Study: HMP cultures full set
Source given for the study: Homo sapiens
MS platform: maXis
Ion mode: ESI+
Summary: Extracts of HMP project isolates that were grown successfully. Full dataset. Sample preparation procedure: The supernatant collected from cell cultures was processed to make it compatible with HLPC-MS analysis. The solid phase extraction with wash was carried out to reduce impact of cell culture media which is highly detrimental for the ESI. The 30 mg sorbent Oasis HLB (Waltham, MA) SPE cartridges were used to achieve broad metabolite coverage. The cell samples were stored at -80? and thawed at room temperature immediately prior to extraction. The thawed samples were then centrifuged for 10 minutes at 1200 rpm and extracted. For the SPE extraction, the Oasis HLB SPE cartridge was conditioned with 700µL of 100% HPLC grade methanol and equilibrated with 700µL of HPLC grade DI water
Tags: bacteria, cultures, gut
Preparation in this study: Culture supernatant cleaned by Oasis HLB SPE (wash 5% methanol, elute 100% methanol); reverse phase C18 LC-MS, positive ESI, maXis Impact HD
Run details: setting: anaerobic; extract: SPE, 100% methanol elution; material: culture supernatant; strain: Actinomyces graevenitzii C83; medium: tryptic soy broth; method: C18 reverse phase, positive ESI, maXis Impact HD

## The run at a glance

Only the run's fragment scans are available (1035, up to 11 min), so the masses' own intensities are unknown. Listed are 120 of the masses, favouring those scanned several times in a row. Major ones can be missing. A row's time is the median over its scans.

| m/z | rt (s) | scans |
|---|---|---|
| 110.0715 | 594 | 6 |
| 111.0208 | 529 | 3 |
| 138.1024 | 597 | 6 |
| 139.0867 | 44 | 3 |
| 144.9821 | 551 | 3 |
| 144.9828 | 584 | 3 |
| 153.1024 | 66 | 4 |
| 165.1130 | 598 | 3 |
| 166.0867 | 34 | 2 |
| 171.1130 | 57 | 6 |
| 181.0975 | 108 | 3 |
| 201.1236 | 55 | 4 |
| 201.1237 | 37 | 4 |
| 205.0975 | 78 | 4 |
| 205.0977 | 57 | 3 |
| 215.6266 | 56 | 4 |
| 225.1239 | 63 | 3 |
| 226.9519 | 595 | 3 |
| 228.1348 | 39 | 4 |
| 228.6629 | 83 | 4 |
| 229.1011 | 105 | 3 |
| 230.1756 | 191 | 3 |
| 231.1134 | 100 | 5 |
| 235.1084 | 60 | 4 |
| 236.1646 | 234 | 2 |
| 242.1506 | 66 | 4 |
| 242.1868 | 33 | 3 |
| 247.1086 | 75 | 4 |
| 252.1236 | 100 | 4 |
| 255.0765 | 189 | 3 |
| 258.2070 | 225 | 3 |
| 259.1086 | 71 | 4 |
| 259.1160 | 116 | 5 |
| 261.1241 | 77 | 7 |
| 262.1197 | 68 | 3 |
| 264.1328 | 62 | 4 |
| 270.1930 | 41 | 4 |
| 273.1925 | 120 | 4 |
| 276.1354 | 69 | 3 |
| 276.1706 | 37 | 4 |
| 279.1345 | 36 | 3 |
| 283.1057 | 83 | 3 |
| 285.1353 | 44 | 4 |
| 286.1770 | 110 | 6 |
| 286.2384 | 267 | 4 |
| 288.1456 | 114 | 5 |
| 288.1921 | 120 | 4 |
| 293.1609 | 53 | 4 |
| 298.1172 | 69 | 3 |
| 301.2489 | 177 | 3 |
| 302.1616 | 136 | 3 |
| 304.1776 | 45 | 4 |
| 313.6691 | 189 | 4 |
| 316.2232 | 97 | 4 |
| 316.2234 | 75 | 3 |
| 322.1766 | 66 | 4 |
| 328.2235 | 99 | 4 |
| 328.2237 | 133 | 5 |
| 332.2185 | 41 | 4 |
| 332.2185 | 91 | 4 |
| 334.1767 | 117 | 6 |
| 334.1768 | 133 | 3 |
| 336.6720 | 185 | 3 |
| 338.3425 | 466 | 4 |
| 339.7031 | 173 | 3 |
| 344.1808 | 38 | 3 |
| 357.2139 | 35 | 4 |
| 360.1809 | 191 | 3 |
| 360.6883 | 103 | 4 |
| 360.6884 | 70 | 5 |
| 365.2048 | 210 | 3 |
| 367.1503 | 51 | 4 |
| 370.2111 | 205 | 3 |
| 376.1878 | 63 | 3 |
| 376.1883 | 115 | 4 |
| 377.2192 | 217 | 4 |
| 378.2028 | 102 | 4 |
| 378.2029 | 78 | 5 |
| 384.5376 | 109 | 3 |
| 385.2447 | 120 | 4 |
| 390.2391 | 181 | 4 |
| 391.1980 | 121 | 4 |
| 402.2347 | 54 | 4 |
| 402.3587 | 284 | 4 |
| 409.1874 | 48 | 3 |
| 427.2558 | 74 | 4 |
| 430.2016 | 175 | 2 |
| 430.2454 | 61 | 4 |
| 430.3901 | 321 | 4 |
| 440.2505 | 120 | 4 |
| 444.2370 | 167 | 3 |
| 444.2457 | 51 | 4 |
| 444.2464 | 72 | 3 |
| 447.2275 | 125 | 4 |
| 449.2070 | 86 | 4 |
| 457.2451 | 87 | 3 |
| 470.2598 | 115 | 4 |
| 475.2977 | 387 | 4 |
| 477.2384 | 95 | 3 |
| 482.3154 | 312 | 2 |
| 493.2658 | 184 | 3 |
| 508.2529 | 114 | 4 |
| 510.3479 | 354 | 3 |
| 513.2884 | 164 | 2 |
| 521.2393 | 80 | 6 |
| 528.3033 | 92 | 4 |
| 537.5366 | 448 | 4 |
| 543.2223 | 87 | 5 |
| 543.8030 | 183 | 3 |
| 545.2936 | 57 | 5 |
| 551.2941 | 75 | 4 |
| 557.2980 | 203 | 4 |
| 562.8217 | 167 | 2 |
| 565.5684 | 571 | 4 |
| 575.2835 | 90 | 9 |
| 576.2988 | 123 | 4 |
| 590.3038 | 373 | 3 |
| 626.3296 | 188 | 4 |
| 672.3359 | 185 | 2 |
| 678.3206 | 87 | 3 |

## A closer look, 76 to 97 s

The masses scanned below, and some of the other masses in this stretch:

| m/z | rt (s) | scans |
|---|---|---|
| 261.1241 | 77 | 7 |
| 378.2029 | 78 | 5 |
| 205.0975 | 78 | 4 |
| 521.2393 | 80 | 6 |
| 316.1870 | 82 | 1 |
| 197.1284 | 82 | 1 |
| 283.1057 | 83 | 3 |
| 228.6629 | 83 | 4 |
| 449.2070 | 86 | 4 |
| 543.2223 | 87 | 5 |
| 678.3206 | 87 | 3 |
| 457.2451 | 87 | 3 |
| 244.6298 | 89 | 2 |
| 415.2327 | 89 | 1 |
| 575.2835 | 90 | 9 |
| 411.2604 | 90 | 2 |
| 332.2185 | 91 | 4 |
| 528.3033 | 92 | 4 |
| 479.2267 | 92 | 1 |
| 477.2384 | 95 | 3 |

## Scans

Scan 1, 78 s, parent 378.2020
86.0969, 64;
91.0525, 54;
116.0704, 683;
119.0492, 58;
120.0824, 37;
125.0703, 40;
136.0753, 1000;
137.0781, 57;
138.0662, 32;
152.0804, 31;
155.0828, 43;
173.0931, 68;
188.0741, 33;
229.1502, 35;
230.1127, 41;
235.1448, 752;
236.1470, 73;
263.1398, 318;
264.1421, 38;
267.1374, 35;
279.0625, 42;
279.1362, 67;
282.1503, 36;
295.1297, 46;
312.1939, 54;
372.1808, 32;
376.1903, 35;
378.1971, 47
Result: Ion C19H28N3O5+, likely [M+H]+ of C19H27N3O5; structure open. (p = 0.93). Class: Carboxylic acids and derivatives.
Chance of each structure for C19H27N3O5 [M+H]+:
  Val-Tyr-Pro, CC(C)C(N)C(=O)NC(Cc1ccc(O)cc1)C(=O)N1CCCC1C(=O)O 27%
  Tyr-Val-Pro, CC(C)C(NC(=O)C(N)Cc1ccc(O)cc1)C(=O)N1CCCC1C(=O)O 20%
  not listed 53%
Peak formulas, by exact mass:
  295.1297 = C14H19N2O5+ (C5H9N lost)
  263.1398 = C14H19N2O3+
  235.1448 = C13H19N2O2+
  230.1127 = C9H16N3O4+
  173.0931 = C7H13N2O3+
  155.0828 = C7H11N2O2+
  136.0753 = C8H10NO+
  119.0492 = C8H7O+
  116.0704 = C5H10NO2+
  86.0969 = C5H12N+

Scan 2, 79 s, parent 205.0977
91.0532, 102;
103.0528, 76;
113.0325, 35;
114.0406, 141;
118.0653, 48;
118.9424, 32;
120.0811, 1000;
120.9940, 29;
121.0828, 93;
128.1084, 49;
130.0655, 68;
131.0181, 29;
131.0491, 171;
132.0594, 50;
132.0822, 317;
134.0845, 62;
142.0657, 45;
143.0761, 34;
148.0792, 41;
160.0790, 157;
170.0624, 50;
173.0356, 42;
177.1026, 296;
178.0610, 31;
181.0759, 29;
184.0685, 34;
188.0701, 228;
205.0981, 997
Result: [M+H]+ of C11H12N2O2; a weak lead is O=C1CNC(=O)C(Cc2ccccc2)N1 or something close to it. (p = 0.54).
Peak formulas, by exact mass:
  205.0981 = C11H13N2O2+ (precursor)
  188.0701 = C11H10NO2+ (NH3 lost)
  177.1026 = C10H13N2O+ (CO lost)
  142.0657 = C10H8N+ (CH5NO2 lost)
  131.0491 = C9H7O+ (C2H6N2O lost)
  130.0655 = C9H8N+ (C2H5NO2 lost)
  120.0811 = C8H10N+ (C3H3NO2 lost)
  118.0653 = C8H8N+ (C3H5NO2 lost)
  91.0532 = C7H7+

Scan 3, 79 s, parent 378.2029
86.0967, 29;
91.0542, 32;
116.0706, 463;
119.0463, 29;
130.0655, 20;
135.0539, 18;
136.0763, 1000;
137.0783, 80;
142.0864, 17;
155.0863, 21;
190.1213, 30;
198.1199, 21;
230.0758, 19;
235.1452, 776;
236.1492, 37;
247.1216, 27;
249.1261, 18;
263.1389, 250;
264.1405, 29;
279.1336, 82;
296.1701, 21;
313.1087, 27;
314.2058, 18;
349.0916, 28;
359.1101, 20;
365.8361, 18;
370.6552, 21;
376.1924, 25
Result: [M+H]+ of C19H27N3O5; a weak lead is Tyr-Val-Pro, CC(C)C(NC(=O)C(N)Cc1ccc(O)cc1)C(=O)N1CCCC1C(=O)O or something close to it. (p = 0.69). Class: Carboxylic acids and derivatives.
Peak formulas, by exact mass:
  279.1336 = C14H19N2O4+ (C5H9NO lost)
  263.1389 = C14H19N2O3+
  235.1452 = C13H19N2O2+
  136.0763 = C8H10NO+
  116.0706 = C5H10NO2+

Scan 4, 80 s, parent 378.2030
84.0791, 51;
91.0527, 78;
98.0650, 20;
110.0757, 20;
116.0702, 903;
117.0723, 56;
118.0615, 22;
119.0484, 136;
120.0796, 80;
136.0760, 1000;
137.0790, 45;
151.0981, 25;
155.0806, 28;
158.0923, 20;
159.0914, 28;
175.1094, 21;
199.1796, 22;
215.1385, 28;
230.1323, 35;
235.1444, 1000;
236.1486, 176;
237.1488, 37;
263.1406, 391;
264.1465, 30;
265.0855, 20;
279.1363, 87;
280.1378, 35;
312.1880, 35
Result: Ion C19H28N3O5+, likely [M+H]+ of C19H27N3O5; structure open. (p = 0.94). Class: Carboxylic acids and derivatives.
Chance of each structure for C19H27N3O5 [M+H]+:
  Val-Tyr-Pro, CC(C)C(N)C(=O)NC(Cc1ccc(O)cc1)C(=O)N1CCCC1C(=O)O 27%
  Tyr-Val-Pro, CC(C)C(NC(=O)C(N)Cc1ccc(O)cc1)C(=O)N1CCCC1C(=O)O 20%
  not listed 53%
Peak formulas, by exact mass:
  263.1406 = C14H19N2O3+
  235.1444 = C13H19N2O2+
  136.0760 = C8H10NO+
  119.0484 = C8H7O+
  116.0702 = C5H10NO2+

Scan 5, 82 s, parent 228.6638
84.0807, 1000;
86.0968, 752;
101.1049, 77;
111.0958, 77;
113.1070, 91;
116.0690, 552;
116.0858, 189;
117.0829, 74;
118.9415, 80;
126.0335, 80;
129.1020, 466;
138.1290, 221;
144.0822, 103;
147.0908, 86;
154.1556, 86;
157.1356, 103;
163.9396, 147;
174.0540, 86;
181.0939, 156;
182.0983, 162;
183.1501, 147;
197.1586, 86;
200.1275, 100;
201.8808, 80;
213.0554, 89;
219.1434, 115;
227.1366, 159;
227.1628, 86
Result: No confident match or formula.

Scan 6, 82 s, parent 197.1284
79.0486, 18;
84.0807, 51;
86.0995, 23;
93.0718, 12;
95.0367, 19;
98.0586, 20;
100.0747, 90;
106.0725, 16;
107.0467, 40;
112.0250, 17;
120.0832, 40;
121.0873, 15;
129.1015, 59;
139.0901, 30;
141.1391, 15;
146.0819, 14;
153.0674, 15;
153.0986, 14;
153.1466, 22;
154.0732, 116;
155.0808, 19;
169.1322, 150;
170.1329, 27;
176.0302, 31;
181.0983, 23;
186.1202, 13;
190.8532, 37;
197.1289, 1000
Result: Ion formula C10H17N2O2+; adduct and structure open. May be an in-source fragment.

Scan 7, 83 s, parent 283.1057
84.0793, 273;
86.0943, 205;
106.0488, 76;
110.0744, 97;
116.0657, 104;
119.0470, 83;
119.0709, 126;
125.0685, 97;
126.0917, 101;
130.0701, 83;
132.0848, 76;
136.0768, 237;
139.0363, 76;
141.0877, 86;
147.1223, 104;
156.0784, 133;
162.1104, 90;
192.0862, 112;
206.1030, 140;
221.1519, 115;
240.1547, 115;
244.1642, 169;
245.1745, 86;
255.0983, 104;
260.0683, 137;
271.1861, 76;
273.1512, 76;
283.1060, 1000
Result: Ion formula C14H16N2NaO3+; adduct and structure open. Another ion of the same compound would help confirm this.

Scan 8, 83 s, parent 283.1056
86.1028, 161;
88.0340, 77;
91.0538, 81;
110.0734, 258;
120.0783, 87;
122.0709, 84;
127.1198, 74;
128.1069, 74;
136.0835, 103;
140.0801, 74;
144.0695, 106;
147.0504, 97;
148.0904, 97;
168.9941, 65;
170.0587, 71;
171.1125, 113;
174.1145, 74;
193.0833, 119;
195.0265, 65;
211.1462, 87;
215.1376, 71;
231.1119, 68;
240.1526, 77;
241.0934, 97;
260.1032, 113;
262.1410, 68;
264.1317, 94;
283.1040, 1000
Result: Ion formula C14H16N2NaO3+; adduct and structure open. Another ion of the same compound would help confirm this.

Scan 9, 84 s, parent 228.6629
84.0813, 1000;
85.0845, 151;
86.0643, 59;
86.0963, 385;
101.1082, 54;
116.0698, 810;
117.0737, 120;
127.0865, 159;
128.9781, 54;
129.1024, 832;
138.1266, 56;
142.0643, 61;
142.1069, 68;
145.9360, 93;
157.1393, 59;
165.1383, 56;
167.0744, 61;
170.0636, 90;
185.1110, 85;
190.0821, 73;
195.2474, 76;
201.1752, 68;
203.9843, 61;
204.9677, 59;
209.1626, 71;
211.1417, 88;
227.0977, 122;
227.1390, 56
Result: No confident match or formula.

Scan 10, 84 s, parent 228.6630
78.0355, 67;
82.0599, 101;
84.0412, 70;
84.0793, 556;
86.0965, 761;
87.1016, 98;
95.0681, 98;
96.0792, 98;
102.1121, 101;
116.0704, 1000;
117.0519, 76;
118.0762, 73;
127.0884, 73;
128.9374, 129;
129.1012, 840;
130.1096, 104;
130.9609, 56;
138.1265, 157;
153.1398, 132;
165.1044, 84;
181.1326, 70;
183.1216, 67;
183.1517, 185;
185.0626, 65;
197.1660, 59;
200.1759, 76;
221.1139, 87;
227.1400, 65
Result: Unknown.

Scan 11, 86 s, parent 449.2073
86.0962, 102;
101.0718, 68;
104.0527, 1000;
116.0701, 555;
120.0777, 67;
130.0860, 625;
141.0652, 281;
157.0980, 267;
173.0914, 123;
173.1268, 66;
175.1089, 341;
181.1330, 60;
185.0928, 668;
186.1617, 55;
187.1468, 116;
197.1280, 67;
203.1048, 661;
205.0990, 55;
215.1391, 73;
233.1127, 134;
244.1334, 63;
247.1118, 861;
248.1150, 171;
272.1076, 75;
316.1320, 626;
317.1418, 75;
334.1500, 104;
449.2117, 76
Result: Likely CSCCC(NC(=O)C(NC(=O)C(N)C(C)O)C(C)O)C(=O)N1CCCC1C(=O)O or a close isomer (C18H32N4O7S, [M+H]+). (p = 0.76). Class: Carboxylic acids and derivatives.
Peak formulas, by exact mass:
  449.2117 = C18H33N4O7S+ (precursor)
  316.1320 = C13H22N3O4S+
  272.1076 = C11H18N3O3S+
  247.1118 = C10H19N2O3S+
  244.1334 = C15H18NO2+
  215.1391 = C10H19N2O3+
  203.1048 = C11H13N3O+•
  197.1280 = C10H17N2O2+
  185.0928 = C8H13N2O3+
  181.1330 = C10H17N2O+
  175.1089 = C7H15N2O3+
  173.0914 = C7H13N2O3+
  157.0980 = C7H13N2O2+
  141.0652 = C6H9N2O2+
  130.0860 = C6H12NO2+
  120.0777 = C3H10N3O2+
  116.0701 = C5H10NO2+
  104.0527 = C4H10NS+
  101.0718 = C4H9N2O+
  86.0962 = C5H12N+

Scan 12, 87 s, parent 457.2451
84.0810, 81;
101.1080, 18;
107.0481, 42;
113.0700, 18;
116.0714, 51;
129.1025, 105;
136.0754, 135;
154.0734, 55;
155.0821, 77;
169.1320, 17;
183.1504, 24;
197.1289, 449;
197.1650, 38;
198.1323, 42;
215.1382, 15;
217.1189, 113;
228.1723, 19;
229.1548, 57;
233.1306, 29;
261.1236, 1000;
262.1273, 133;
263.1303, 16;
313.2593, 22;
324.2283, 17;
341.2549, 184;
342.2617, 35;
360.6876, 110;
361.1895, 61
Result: [M+H]+ of C24H32N4O5; a weak lead is Mabetailiamide, CC(C)C1NC(=O)C2CCCN2C(=O)C(Cc2ccc(O)cc2)NC(=O)C2CCCN2C1=O or something close to it. (p = 0.54).
Peak formulas, by exact mass:
  261.1236 = C14H17N2O3+
  229.1548 = C11H21N2O3+
  217.1189 = C9H17N2O4+
  197.1289 = C10H17N2O2+
  155.0821 = C7H11N2O2+
  136.0754 = C8H10NO+
  129.1025 = C6H13N2O+
  116.0714 = C5H10NO2+
  84.0810 = C5H10N+

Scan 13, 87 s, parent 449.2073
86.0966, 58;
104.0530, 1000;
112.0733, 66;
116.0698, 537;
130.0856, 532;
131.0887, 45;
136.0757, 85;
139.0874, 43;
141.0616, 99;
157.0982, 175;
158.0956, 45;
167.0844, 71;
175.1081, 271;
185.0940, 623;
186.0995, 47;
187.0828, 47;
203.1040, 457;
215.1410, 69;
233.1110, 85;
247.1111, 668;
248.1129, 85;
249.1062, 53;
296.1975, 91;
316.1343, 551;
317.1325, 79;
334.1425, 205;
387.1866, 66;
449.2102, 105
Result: [M+H]+ of C18H32N4O7S; a weak lead is CSCCC(NC(=O)C(NC(=O)C(N)C(C)O)C(C)O)C(=O)N1CCCC1C(=O)O or something close to it. (p = 0.52). Class: Carboxylic acids and derivatives.
Peak formulas, by exact mass:
  449.2102 = C18H33N4O7S+ (precursor)
  387.1866 = C16H27N4O7+ (C2H6S lost)
  296.1975 = C15H26N3O3+
  247.1111 = C10H19N2O3S+
  233.1110 = C13H17N2S+
  203.1040 = C8H15N2O4+
  187.0828 = C6H11N4O3+
  185.0940 = C11H11N3+•
  175.1081 = C7H15N2O3+
  158.0956 = C11H12N+
  157.0982 = C7H13N2O2+
  139.0874 = C7H11N2O+
  136.0757 = C8H10NO+
  130.0856 = C6H12NO2+
  116.0698 = C5H10NO2+
  104.0530 = C4H10NS+
  86.0966 = C5H12N+

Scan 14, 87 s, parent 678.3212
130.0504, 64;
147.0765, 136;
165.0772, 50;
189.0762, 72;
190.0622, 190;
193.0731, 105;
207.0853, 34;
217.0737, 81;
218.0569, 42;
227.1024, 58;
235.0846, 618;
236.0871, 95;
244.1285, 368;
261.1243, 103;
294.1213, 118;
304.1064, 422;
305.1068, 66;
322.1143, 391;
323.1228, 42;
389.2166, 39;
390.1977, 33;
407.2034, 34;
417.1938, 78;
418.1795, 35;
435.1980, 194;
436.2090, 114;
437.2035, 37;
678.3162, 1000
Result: Tentative composition C29H44N9O10+. (p = 0.84).
Peak formulas, by exact mass:
  678.3162 = C29H44N9O10+ (precursor)
  261.1243 = C14H17N2O3+
  218.0569 = C10H8N3O3+
  193.0731 = C8H9N4O2+
  190.0622 = C9H8N3O2+
  165.0772 = C7H9N4O+
  147.0765 = C5H11N2O3+
  130.0504 = C5H8NO3+

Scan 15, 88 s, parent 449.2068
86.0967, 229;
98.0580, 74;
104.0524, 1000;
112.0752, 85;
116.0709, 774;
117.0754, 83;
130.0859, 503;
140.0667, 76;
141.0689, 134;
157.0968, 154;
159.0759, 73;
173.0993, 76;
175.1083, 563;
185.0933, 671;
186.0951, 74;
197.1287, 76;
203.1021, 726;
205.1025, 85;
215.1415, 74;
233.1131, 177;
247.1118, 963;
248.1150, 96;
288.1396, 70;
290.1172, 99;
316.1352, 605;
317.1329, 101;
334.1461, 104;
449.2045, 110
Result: Likely CSCCC(NC(=O)C(NC(=O)C(N)C(C)O)C(C)O)C(=O)N1CCCC1C(=O)O or a close isomer (C18H32N4O7S, [M+H]+). (p = 0.77). Class: Carboxylic acids and derivatives.
Peak formulas, by exact mass:
  449.2045 = C18H33N4O7S+ (precursor)
  290.1172 = C11H20N3O4S+
  247.1118 = C10H19N2O3S+
  233.1131 = C9H17N2O5+
  205.1025 = C16H13+
  203.1021 = C8H15N2O4+
  197.1287 = C10H17N2O2+
  185.0933 = C8H13N2O3+
  175.1083 = C7H15N2O3+
  173.0993 = C9H17OS+
  159.0759 = C6H11N2O3+
  157.0968 = C7H13N2O2+
  141.0689 = C11H9+
  130.0859 = C6H12NO2+
  116.0709 = C5H10NO2+
  112.0752 = C6H10NO+
  104.0524 = C4H10NS+
  86.0967 = C5H12N+

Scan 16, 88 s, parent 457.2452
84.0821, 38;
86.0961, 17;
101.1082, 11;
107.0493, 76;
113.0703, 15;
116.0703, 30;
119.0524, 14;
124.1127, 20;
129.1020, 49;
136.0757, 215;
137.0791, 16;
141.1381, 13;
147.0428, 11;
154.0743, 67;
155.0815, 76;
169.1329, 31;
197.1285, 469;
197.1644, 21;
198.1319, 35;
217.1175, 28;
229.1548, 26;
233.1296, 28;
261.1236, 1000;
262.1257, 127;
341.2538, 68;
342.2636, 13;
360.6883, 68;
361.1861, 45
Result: [M+H]+ of C24H32N4O5; a weak lead is Mabetailiamide, CC(C)C1NC(=O)C2CCCN2C(=O)C(Cc2ccc(O)cc2)NC(=O)C2CCCN2C1=O or something close to it. (p = 0.58). Class: Carboxylic acids and derivatives.
Peak formulas, by exact mass:
  361.1861 = C18H25N4O4+ (C6H8O lost)
  261.1236 = C14H17N2O3+
  197.1285 = C10H17N2O2+
  155.0815 = C7H11N2O2+
  136.0757 = C8H10NO+
  129.1020 = C6H13N2O+
  107.0493 = C7H7O+

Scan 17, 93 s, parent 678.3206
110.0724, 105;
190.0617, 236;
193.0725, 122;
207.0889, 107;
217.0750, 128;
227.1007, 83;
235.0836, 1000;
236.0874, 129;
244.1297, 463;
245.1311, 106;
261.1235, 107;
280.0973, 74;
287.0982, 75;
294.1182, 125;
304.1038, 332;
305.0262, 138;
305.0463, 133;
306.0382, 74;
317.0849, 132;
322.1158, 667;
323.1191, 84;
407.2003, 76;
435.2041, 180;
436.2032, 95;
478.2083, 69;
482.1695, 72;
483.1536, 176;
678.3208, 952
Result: Tentative composition C29H44N9O10+. (p = 0.84).
Peak formulas, by exact mass:
  678.3208 = C29H44N9O10+ (precursor)
  261.1235 = C14H17N2O3+
  235.0836 = C10H11N4O3+
  217.0750 = C15H9N2+
  193.0725 = C8H9N4O2+
  190.0617 = C9H8N3O2+

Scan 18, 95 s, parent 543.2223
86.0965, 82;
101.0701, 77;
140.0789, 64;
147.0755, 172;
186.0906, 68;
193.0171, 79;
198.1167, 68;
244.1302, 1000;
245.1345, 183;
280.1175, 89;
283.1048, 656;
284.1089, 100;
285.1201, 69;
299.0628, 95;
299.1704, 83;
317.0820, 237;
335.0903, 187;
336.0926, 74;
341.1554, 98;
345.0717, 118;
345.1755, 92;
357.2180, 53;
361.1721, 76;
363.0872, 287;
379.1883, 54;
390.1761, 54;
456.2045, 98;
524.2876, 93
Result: Ion formula C28H32N4NaO6+; adduct and structure open. This scan alone may not settle the call. (p = 0.96).
Peak formulas, by exact mass:
  363.0872 = C21H15O6+
  345.0717 = C19H14NaO5+
  341.1554 = C24H21O2+
  317.0820 = C20H13O4+
  299.0628 = C13H12N2NaO5+
  186.0906 = C12H12NO+
  147.0755 = C5H11N2O3+
  140.0789 = C4H11N3NaO+
  101.0701 = C4H9N2O+
  86.0965 = C5H12N+

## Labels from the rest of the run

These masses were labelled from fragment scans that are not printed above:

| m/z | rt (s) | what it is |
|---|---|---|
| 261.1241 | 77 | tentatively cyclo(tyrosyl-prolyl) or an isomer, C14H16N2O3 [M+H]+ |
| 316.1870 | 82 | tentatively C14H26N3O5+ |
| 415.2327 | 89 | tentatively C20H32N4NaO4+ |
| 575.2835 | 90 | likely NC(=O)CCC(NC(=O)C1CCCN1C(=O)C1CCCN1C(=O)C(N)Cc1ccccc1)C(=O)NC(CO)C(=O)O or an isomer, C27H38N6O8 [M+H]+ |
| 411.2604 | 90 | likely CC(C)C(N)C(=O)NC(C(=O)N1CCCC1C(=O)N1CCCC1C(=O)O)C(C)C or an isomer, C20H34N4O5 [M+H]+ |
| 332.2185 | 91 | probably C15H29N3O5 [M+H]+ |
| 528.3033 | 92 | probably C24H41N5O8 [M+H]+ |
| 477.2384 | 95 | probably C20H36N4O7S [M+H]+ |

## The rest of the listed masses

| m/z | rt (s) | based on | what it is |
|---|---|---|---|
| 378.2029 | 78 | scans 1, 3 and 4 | tentatively Tyr-Val-Pro or an isomer, C19H27N3O5 [M+H]+ |
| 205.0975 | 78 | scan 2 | tentatively O=C1CNC(=O)C(Cc2ccccc2)N1 or an isomer, C11H12N2O2 [M+H]+ |
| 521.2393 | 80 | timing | probably [2M+H]+ of the molecule that gives 261.1241 (tentatively cyclo(tyrosyl-prolyl) or an isomer) |
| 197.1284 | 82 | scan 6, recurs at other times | probably C10H17N2O2+ (perhaps background, or a peak's tail) |
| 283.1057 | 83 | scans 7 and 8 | probably C14H16N2NaO3+ |
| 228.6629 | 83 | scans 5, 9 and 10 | unlabelled |
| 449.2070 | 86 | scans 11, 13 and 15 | likely CSCCC(NC(=O)C(NC(=O)C(N)C(C)O)C(C)O)C(=O)N1CCCC1C(=O)O or an isomer, C18H32N4O7S [M+H]+ |
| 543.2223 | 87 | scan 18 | probably C28H32N4NaO6+ |
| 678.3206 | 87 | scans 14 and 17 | tentatively C29H44N9O10+ |
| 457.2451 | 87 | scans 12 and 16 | tentatively Mabetailiamide or an isomer, C24H32N4O5 [M+H]+ |
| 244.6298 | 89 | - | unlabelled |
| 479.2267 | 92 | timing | probably [M+Na]+ of the molecule that gives 457.2451 (tentatively Mabetailiamide or an isomer) |

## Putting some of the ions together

- At 77 s, 2 masses probably come from one molecule, tentatively cyclo(tyrosyl-prolyl) or an isomer (C14H16N2O3): 261.1241 [M+H]+ and 521.2393 [2M+H]+.
- At 87 s, 2 masses probably come from one molecule, tentatively Mabetailiamide or an isomer (C24H32N4O5): 457.2451 [M+H]+ and 479.2267 [M+Na]+.